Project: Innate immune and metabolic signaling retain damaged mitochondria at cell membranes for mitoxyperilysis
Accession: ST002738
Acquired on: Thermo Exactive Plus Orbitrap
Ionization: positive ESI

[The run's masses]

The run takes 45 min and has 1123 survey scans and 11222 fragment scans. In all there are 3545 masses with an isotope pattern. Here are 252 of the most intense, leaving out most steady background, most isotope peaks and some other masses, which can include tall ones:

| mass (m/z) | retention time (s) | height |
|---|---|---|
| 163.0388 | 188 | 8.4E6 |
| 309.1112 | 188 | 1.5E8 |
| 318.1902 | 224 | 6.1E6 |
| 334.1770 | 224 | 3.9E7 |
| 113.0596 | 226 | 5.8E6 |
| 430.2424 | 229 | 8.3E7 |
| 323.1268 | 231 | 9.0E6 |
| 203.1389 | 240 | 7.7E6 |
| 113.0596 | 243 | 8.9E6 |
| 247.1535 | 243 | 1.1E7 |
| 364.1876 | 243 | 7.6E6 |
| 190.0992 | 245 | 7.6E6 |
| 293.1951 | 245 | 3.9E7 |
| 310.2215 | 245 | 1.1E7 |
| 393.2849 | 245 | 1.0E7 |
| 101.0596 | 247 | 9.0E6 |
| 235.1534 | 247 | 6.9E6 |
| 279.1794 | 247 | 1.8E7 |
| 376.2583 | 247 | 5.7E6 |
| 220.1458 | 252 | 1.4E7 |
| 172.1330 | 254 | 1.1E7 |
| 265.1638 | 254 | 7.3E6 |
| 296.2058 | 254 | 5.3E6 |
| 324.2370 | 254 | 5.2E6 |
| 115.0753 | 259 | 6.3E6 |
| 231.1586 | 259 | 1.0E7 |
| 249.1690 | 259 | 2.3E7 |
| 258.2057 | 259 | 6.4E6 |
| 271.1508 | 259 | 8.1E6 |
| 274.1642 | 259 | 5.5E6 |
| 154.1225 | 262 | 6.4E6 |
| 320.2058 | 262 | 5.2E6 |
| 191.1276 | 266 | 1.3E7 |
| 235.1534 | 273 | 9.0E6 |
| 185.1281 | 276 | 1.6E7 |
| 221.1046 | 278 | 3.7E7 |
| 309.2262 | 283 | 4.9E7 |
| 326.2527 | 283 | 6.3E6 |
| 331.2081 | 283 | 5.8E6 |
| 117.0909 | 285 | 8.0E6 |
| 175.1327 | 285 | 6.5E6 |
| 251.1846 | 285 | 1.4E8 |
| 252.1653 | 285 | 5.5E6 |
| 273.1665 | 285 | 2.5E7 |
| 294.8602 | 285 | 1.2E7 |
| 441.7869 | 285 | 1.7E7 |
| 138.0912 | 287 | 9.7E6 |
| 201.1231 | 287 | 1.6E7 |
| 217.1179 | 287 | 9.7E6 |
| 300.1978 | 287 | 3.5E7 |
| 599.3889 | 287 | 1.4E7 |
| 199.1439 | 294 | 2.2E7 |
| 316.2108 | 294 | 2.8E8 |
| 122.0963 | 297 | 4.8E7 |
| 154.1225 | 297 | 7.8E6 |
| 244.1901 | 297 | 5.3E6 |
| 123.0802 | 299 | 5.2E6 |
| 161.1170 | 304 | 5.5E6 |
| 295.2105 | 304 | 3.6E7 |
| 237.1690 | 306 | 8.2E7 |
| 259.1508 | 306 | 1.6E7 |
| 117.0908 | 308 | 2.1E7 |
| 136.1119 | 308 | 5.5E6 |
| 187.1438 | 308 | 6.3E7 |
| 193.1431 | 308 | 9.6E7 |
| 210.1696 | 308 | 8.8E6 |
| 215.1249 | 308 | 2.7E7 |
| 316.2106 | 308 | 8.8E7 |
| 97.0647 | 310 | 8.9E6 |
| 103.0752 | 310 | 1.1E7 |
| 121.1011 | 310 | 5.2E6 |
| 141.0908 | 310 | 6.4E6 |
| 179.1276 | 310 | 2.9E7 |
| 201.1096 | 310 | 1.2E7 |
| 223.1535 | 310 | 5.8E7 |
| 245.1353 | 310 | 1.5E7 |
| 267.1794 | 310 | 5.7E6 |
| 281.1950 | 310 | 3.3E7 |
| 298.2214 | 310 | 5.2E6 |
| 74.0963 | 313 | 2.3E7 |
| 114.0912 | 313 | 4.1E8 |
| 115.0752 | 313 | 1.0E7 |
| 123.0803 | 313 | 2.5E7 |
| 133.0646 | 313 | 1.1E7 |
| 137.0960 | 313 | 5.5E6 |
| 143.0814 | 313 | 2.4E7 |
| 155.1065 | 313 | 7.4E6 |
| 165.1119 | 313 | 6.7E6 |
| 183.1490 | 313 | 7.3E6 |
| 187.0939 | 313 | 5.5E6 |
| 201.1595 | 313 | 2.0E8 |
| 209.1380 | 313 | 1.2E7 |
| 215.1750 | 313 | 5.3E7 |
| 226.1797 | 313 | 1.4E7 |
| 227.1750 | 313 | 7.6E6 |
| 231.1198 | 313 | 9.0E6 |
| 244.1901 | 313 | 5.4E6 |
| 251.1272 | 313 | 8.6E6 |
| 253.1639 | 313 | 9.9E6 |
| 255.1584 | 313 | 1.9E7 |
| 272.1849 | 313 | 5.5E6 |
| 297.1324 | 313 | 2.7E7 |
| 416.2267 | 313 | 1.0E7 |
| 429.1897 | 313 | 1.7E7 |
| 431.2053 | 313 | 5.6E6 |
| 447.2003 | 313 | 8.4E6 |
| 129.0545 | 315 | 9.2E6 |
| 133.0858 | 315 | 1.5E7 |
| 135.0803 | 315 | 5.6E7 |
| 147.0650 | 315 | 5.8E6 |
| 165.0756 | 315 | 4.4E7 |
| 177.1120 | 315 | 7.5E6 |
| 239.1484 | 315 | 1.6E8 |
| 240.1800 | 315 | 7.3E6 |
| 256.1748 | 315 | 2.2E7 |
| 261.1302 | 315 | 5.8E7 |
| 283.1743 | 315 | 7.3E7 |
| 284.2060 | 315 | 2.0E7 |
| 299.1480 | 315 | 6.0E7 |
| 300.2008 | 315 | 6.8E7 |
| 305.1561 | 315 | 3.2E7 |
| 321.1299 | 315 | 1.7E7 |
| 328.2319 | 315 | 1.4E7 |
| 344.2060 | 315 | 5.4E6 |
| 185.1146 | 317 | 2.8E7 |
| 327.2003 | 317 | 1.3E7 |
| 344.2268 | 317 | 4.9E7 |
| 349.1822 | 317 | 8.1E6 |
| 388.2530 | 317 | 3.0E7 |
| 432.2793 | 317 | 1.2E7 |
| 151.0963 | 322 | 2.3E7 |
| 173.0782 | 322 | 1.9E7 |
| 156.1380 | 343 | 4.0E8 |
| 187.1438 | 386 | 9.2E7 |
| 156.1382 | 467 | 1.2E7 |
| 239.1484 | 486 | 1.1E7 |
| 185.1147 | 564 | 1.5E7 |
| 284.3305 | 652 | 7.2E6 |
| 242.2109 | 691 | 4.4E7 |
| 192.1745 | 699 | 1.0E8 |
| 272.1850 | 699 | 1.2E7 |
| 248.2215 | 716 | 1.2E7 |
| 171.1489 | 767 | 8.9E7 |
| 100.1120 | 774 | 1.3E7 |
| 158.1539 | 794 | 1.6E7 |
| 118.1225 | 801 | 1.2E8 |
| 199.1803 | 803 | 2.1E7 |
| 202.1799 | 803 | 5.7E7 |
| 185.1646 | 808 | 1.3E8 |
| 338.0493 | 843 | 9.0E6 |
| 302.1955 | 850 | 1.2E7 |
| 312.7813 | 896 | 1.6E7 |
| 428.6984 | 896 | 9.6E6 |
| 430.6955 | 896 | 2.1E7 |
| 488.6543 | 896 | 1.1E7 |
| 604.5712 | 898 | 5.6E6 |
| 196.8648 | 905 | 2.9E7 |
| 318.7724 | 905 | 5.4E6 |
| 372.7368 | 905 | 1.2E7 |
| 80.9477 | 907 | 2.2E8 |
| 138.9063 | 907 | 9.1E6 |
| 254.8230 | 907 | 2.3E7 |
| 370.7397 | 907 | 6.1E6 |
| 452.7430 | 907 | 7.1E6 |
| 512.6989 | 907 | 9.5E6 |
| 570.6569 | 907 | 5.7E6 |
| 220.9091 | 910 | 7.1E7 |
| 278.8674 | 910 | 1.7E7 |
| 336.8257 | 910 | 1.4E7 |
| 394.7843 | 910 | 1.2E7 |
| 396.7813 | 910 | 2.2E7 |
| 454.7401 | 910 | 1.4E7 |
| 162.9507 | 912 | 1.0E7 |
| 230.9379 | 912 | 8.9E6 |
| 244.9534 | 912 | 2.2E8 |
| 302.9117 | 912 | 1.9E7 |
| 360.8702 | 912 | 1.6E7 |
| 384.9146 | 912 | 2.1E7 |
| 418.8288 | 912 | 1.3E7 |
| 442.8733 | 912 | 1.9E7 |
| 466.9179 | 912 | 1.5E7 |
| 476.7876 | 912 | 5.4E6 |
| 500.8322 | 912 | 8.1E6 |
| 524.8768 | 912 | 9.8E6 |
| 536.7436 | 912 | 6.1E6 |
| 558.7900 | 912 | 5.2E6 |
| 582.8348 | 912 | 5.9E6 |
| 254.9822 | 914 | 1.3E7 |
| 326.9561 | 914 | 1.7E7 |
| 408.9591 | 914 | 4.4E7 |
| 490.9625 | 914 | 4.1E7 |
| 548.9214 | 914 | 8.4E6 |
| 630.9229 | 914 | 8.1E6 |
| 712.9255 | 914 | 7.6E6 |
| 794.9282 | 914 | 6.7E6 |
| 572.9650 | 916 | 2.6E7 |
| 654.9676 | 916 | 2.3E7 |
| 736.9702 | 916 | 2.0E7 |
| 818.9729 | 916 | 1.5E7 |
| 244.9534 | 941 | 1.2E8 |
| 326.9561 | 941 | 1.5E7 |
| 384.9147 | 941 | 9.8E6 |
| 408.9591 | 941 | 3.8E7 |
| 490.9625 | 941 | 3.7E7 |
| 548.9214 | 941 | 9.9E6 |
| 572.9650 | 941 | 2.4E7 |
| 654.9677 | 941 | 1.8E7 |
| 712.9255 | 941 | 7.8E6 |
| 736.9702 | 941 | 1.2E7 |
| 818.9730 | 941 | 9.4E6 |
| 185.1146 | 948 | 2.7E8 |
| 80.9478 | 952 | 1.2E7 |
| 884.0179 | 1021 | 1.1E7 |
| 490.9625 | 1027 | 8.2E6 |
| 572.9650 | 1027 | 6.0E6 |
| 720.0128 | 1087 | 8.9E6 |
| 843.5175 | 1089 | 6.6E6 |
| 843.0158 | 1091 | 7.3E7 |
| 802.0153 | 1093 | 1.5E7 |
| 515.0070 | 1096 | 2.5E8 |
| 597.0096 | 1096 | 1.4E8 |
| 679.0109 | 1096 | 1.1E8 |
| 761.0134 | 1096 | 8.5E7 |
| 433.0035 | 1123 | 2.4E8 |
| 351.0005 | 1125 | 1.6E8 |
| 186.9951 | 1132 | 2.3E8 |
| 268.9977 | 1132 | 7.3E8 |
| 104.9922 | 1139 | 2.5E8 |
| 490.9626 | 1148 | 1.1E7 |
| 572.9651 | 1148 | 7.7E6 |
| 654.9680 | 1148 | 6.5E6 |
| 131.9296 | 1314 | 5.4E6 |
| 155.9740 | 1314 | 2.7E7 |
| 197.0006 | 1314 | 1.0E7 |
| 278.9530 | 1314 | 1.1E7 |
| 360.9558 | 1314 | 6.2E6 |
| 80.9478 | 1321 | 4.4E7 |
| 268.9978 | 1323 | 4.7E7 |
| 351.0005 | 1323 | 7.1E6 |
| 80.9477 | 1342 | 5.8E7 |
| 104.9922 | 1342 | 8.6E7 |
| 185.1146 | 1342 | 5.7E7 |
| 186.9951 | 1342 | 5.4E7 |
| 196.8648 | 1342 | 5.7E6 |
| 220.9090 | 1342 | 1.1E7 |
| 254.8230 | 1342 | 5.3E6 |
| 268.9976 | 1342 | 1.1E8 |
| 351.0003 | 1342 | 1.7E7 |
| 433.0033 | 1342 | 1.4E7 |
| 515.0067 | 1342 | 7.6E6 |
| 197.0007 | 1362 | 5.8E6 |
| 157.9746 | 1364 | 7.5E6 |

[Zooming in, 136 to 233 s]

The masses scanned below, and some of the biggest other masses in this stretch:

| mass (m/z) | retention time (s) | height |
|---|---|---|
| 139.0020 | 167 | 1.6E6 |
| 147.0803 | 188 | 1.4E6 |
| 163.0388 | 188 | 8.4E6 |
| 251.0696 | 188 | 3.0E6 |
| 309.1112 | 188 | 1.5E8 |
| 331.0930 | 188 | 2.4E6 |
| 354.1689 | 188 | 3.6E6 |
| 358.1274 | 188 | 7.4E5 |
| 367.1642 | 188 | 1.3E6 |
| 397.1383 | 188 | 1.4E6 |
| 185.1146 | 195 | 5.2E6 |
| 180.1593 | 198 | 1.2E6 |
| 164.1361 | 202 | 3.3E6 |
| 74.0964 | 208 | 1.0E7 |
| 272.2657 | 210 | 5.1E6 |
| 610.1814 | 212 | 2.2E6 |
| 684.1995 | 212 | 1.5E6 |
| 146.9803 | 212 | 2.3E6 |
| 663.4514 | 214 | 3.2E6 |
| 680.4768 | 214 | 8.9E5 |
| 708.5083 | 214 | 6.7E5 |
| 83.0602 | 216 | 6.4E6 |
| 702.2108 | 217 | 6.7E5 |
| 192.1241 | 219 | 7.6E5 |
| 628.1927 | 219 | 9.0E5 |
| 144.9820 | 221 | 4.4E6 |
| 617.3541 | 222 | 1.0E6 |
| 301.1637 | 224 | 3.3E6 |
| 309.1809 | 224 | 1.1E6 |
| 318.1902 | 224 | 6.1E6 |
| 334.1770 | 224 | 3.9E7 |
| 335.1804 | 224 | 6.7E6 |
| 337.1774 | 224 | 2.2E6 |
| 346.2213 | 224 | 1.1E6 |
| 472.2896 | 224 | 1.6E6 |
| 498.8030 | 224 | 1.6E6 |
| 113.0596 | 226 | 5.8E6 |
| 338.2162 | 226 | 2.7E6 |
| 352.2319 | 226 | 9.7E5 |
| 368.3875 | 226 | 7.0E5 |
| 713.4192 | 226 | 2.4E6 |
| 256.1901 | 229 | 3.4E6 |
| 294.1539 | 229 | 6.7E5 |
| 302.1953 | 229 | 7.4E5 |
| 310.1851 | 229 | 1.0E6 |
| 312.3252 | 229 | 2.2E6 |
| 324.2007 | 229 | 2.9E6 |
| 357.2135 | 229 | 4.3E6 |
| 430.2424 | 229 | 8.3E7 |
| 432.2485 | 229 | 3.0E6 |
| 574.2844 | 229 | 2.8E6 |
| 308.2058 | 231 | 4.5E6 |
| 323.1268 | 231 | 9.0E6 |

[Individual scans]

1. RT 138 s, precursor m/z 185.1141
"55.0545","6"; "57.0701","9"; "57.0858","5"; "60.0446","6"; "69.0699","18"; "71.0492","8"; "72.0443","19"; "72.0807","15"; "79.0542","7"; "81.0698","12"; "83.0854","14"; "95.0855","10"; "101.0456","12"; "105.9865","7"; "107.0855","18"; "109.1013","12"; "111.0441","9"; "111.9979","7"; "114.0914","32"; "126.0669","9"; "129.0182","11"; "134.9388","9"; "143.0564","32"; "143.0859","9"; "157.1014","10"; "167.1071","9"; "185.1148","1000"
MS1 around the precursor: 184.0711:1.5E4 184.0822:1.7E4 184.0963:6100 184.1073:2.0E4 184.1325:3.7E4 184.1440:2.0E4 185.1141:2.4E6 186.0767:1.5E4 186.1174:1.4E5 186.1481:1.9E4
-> Fragments with one fitting formula: 114.0914 C6H12NO+, 111.0441 C6H7O2+, 57.0701 C4H9+.

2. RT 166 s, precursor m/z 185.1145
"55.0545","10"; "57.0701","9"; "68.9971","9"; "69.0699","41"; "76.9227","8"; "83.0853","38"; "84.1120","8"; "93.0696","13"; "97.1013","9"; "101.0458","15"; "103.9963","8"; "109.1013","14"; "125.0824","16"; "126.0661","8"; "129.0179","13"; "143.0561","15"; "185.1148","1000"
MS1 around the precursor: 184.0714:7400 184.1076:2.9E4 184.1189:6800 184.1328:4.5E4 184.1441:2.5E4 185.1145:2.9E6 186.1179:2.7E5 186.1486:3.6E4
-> Fragments with one fitting formula: 126.0661 C5H8N3O+, 125.0824 C5H9N4+, 57.0701 C4H9+.

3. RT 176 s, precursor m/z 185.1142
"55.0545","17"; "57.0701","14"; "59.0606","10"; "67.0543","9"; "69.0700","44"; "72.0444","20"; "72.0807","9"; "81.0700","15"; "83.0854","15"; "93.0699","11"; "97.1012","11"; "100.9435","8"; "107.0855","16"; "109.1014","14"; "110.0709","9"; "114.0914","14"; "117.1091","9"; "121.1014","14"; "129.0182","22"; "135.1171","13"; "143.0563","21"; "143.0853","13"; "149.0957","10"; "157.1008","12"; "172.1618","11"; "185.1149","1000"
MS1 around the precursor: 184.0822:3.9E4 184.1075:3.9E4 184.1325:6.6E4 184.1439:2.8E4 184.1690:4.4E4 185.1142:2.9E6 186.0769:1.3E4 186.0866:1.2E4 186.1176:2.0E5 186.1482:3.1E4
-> Fragments with one fitting formula: 114.0914 C6H12NO+, 110.0709 C5H8N3+, 57.0701 C4H9+. Commonly read as 110.0709 (histidine immonium), though other structures fit.

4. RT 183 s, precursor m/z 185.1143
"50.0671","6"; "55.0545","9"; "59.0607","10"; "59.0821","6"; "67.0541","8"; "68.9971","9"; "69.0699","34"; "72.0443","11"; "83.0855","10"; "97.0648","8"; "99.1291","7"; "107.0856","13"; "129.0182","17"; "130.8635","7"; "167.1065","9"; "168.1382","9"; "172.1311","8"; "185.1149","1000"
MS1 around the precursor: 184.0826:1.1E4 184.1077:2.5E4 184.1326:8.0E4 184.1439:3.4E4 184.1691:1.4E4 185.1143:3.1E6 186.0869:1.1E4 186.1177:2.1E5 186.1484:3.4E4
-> No confident match or formula.

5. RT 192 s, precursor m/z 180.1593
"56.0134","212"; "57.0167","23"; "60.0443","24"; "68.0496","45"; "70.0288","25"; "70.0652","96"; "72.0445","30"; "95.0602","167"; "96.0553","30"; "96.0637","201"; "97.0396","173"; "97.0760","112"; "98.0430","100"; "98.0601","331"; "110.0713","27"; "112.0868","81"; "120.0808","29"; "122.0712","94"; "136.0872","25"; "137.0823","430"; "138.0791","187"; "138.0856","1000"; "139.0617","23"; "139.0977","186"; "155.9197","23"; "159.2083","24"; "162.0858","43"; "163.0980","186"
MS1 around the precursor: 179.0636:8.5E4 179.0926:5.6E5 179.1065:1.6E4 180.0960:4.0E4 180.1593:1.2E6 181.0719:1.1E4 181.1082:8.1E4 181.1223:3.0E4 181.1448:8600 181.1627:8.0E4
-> Unassigned.

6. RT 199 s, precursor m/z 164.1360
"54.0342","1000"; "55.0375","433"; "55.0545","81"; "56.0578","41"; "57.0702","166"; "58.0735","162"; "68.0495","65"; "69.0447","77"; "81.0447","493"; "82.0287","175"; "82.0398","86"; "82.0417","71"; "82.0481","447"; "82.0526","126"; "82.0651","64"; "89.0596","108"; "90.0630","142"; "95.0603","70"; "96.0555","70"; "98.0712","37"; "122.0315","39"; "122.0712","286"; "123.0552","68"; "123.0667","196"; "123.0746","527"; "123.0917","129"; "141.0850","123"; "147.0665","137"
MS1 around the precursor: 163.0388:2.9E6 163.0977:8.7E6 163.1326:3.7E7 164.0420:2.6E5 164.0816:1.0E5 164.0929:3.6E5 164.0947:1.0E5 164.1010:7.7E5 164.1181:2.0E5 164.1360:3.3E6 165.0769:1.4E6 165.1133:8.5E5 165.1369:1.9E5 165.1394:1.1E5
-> Unknown.

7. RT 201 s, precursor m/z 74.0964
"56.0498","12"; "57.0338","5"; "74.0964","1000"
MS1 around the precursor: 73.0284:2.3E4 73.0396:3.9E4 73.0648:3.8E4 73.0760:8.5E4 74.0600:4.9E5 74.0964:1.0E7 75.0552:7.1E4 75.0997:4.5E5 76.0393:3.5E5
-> Composition C4H12N+; not identified further.

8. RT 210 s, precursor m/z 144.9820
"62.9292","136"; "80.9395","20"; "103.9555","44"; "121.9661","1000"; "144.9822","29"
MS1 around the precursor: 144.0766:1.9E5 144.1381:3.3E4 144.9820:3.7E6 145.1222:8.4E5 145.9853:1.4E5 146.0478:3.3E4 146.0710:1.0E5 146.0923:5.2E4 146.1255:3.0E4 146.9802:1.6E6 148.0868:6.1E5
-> Reads as inorganic or metal-containing ion. A better scan would help confirm this. Confidence 0.78.

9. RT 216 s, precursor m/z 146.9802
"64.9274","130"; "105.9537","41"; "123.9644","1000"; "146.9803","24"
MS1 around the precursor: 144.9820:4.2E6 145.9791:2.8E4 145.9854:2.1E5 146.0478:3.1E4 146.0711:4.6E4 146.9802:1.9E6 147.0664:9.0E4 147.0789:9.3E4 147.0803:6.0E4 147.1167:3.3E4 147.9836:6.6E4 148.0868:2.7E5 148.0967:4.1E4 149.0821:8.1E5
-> Reads as magnesium adduct ion (MgC2H4N2O2Cl+). Confidence 0.69.

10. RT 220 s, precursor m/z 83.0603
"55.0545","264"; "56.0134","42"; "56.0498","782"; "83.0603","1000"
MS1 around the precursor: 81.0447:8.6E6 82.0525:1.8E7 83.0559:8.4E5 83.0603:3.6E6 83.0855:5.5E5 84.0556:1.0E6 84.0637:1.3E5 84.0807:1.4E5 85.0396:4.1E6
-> Ion C4H7N2+, likely [M+H]+ of C4H6N2; structure open. A better scan would help confirm this. Confidence 0.80.
Candidates for C4H6N2 [M+H]+, with the chance of each:
Fomepizole, Cc1cn[nH]c1 (28%)
4-methylimidazole, Cc1cnc[nH]1 (5%)
2-Methylimidazole, Cc1ncc[nH]1 (5%)
none of these (62%)
Assigned peaks:
83.0603 = C4H7N2+ precursor
56.0498 = C3H6N+ (HCN lost)

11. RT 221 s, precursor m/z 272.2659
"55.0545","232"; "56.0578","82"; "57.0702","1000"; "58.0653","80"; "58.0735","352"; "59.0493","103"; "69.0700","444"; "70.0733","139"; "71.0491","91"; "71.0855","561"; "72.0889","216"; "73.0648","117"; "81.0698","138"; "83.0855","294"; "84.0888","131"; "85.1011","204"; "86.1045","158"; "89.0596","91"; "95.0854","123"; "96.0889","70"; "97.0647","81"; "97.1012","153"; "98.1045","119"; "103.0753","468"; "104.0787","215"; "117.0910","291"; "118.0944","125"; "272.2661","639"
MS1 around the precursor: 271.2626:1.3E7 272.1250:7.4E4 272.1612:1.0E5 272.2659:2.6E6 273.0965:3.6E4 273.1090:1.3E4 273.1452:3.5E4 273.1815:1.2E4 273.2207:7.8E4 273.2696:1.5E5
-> Ion C17H35O2+, likely [M+H]+ of C17H34O2; structure open. Confidence 0.92. Likely class: Fatty Acyls. What was isolated is the M+1 isotope of that ion.

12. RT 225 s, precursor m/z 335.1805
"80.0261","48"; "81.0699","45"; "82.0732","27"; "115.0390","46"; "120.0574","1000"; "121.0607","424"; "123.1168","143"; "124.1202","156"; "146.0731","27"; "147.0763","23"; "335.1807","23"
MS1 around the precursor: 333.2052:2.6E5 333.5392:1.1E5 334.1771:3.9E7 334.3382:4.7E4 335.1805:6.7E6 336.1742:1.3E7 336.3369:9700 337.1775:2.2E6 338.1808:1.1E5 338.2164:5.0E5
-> Ion C16H29ClNO4+, likely [M+H]+ of C16H28ClNO4; structure open. What was isolated is the M+1 isotope of that ion. Confidence 0.71.

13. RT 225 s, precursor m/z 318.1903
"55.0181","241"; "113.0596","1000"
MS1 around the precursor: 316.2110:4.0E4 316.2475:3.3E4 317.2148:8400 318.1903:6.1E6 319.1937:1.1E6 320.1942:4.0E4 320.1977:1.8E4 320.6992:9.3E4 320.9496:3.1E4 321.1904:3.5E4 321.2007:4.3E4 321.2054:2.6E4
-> Ion C15H28NO6+, likely [M+NH4]+ of C15H24O6; structure open. Confidence 0.92.
Candidates for C15H24O6 [M+NH4]+, with the chance of each:
2-[2-(2-prop-2-enoyloxypropoxy)propoxy]propyl prop-2-enoate, C=CC(=O)OCC(C)OCC(C)OCC(C)OC(=O)C=C (23%)
C=CC(=O)OCC(C)OCC(C)OC(C)COC(=O)C=C (17%)
C=CC(=O)OC(C)COCC(C)OCC(C)OC(=O)C=C (10%)
3-[3-(3-prop-2-enoyloxypropoxy)propoxy]propyl prop-2-enoate, C=CC(=O)OCCCOCCCOCCCOC(=O)C=C (4%)
none of these (46%)
Assigned peaks:
113.0596 = C6H9O2+
55.0181 = C3H3O+

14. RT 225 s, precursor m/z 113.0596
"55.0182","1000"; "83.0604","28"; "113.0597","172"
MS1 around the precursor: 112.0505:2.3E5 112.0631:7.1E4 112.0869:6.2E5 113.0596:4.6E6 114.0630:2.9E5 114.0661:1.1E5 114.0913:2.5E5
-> Composition C6H9O2+; not identified further. Confidence 0.99.
Assigned peaks:
113.0597 = C6H9O2+ precursor
55.0182 = C3H3O+ (C3H6O lost)

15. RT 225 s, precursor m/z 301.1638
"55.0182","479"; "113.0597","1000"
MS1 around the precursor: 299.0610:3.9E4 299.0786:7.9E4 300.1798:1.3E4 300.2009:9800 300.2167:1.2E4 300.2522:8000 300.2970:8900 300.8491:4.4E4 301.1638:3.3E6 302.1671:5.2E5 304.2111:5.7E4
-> Appears at about the same time as scan 13, and the two masses fit one molecule, C15H24O6, as [M+NH4]+ there and [M+H]+ here. The ion is then C15H25O6+.
Assigned peaks:
113.0597 = C6H9O2+ (C9H16O4 lost)
55.0182 = C3H3O+

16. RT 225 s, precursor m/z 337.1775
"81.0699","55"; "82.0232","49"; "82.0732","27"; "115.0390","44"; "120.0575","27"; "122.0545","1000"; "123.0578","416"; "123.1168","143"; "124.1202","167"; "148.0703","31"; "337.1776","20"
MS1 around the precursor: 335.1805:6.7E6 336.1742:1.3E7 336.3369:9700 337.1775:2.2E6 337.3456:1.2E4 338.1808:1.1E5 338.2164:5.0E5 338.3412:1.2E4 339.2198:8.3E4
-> Fragments with one fitting formula: 123.1168 C9H15+, 81.0699 C6H9+.

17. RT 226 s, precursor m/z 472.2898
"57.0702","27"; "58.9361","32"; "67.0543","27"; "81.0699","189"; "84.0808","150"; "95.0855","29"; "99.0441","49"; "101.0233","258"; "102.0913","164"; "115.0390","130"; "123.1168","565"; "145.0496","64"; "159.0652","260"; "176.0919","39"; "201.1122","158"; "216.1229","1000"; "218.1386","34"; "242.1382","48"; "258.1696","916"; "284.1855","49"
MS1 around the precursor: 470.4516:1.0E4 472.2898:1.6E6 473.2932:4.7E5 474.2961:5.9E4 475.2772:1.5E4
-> Formula candidates: C24H42NO8+ 0.56. Assuming C24H42NO8+: peaks explained: 284.1855 C15H26NO4+, 258.1696 C13H24NO4+, 242.1382 C12H20NO4+, 216.1229 C10H18NO4+, 201.1122 C10H17O4+, 159.0652 C7H11O4+, 145.0496 C6H9O4+, 123.1168 C9H15+, 115.0390 C5H7O3+, 101.0233 C4H5O3+, 99.0441 C5H7O2+, 81.0699 C6H9+.

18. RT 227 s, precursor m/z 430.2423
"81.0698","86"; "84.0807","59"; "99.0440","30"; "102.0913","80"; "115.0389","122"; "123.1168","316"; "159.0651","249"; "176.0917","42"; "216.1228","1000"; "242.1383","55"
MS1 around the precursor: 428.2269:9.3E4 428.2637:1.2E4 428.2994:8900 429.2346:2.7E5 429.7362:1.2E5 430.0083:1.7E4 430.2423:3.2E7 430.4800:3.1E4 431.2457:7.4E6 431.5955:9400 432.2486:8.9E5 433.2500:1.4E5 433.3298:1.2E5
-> Composition C21H36NO8+; not identified further. Confidence 0.99. Likely class: Carboxylic acids and derivatives.
Assigned peaks:
242.1383 = C12H20NO4+ (C9H16O4 lost)
216.1228 = C10H18NO4+
176.0917 = C7H14NO4+
159.0651 = C7H11O4+
123.1168 = C9H15+
115.0389 = C5H7O3+
102.0913 = C5H12NO+
84.0807 = C5H10N+
81.0698 = C6H9+

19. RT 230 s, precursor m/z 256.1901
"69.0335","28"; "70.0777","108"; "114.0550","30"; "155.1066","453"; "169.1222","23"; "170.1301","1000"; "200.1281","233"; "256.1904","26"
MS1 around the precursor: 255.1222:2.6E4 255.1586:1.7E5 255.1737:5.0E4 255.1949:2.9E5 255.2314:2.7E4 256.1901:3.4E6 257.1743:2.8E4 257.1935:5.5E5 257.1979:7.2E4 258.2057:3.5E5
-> Level 4: C14H25NO3 | [M+H]+.
Assigned peaks:
256.1904 = C14H26NO3+ precursor
200.1281 = C10H18NO3+ (C4H8 lost)
155.1066 = C9H15O2+ (C5H11NO lost)

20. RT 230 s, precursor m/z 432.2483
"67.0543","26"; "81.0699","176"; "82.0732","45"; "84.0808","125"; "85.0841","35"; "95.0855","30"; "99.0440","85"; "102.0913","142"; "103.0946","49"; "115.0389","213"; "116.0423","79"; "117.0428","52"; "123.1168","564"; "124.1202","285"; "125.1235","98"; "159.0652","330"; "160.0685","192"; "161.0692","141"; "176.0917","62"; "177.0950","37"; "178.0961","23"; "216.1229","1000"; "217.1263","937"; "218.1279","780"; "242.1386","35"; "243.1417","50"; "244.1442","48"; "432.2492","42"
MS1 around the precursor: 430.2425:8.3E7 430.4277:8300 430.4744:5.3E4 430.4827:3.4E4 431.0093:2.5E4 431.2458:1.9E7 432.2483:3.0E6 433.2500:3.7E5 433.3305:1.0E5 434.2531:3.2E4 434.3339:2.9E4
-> Fragments with one fitting formula: 159.0652 C7H11O4+, 123.1168 C9H15+, 115.0389 C5H7O3+, 102.0913 C5H12NO+, 99.0440 C5H7O2+, 84.0808 C5H10N+, 81.0699 C6H9+.

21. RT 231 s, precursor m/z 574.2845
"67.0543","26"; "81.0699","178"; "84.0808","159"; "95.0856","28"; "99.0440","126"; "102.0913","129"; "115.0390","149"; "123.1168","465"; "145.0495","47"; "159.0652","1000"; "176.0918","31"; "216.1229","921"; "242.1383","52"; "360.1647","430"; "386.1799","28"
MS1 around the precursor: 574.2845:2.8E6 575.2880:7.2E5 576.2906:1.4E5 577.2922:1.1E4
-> Tentative composition C27H44NO12+. Confidence 0.78.
Assigned peaks:
360.1647 = C16H26NO8+
242.1383 = C12H20NO4+
216.1229 = C10H18NO4+
159.0652 = C7H11O4+
145.0495 = C6H9O4+
123.1168 = C9H15+
115.0390 = C5H7O3+
102.0913 = C5H12NO+
99.0440 = C5H7O2+
84.0808 = C5H10N+
81.0699 = C6H9+

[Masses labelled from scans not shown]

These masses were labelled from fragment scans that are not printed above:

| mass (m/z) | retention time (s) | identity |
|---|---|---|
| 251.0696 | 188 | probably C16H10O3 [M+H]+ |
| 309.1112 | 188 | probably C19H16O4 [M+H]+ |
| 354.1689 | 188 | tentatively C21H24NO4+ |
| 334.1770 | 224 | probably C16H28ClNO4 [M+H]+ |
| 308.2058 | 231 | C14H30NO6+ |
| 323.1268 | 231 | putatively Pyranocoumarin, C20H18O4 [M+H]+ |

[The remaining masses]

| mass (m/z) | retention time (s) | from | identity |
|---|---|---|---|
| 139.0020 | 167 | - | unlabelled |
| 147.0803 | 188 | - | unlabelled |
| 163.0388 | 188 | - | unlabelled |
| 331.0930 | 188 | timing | probably [M+Na]+ of the molecule that gives 309.1112 (C19H16O4) |
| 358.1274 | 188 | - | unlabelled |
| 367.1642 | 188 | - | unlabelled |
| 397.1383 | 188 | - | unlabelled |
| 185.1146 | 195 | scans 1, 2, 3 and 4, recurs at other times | unlabelled (perhaps background, or a peak's tail) |
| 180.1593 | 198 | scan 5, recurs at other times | unlabelled (perhaps background, or a peak's tail) |
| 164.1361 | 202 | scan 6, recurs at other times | unlabelled (perhaps background, or a peak's tail) |
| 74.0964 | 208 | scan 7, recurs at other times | probably C4H12N+ (perhaps background, or a peak's tail) |
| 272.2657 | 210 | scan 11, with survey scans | probably an isotope peak of 271.2624 |
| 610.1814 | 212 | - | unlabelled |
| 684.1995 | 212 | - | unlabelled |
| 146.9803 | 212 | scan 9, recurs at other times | probably a magnesium adduct ion (perhaps background, or a peak's tail) |
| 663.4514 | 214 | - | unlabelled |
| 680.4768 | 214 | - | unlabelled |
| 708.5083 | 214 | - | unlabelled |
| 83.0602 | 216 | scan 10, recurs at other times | probably C4H6N2 [M+H]+ (perhaps background, or a peak's tail) |
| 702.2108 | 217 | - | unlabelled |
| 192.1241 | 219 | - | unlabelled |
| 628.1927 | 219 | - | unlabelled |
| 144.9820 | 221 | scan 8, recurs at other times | probably an inorganic or metal-containing ion (perhaps background, or a peak's tail) |
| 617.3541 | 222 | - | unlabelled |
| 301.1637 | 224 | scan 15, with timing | probably [M+H]+ of the molecule that gives 318.1902 (C15H24O6) |
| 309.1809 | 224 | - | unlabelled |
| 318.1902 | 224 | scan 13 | probably C15H24O6 [M+NH4]+ |
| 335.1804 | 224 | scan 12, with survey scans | probably an isotope peak of 334.1770 |
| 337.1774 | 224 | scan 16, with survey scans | probably an isotope peak of 334.1770 |
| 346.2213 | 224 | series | probably an ethoxylated polymer, in a series 44.026 Da apart in neutral mass |
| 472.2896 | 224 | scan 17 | unlabelled |
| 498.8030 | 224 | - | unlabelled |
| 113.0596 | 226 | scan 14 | C6H9O2+ |
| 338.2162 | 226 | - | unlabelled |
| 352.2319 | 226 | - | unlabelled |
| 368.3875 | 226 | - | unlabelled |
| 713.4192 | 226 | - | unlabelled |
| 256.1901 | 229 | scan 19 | probably C14H25NO3 [M+H]+ |
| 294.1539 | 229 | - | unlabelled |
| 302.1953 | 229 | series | probably an ethoxylated polymer, in a series 44.026 Da apart in neutral mass |
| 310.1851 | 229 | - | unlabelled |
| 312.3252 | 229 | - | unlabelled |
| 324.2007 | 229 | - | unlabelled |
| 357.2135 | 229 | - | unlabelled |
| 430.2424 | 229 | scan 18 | C21H36NO8+ |
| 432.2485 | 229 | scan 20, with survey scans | probably an isotope peak of 430.2424 |
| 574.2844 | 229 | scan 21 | tentatively C27H44NO12+ |

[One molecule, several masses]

- At 188 s, 2 masses probably come from one molecule, C19H16O4: 309.1112 [M+H]+ and 331.0930 [M+Na]+.
- At 224 s, 2 masses probably come from one molecule, C15H24O6: 318.1902 [M+NH4]+ and 301.1637 [M+H]+.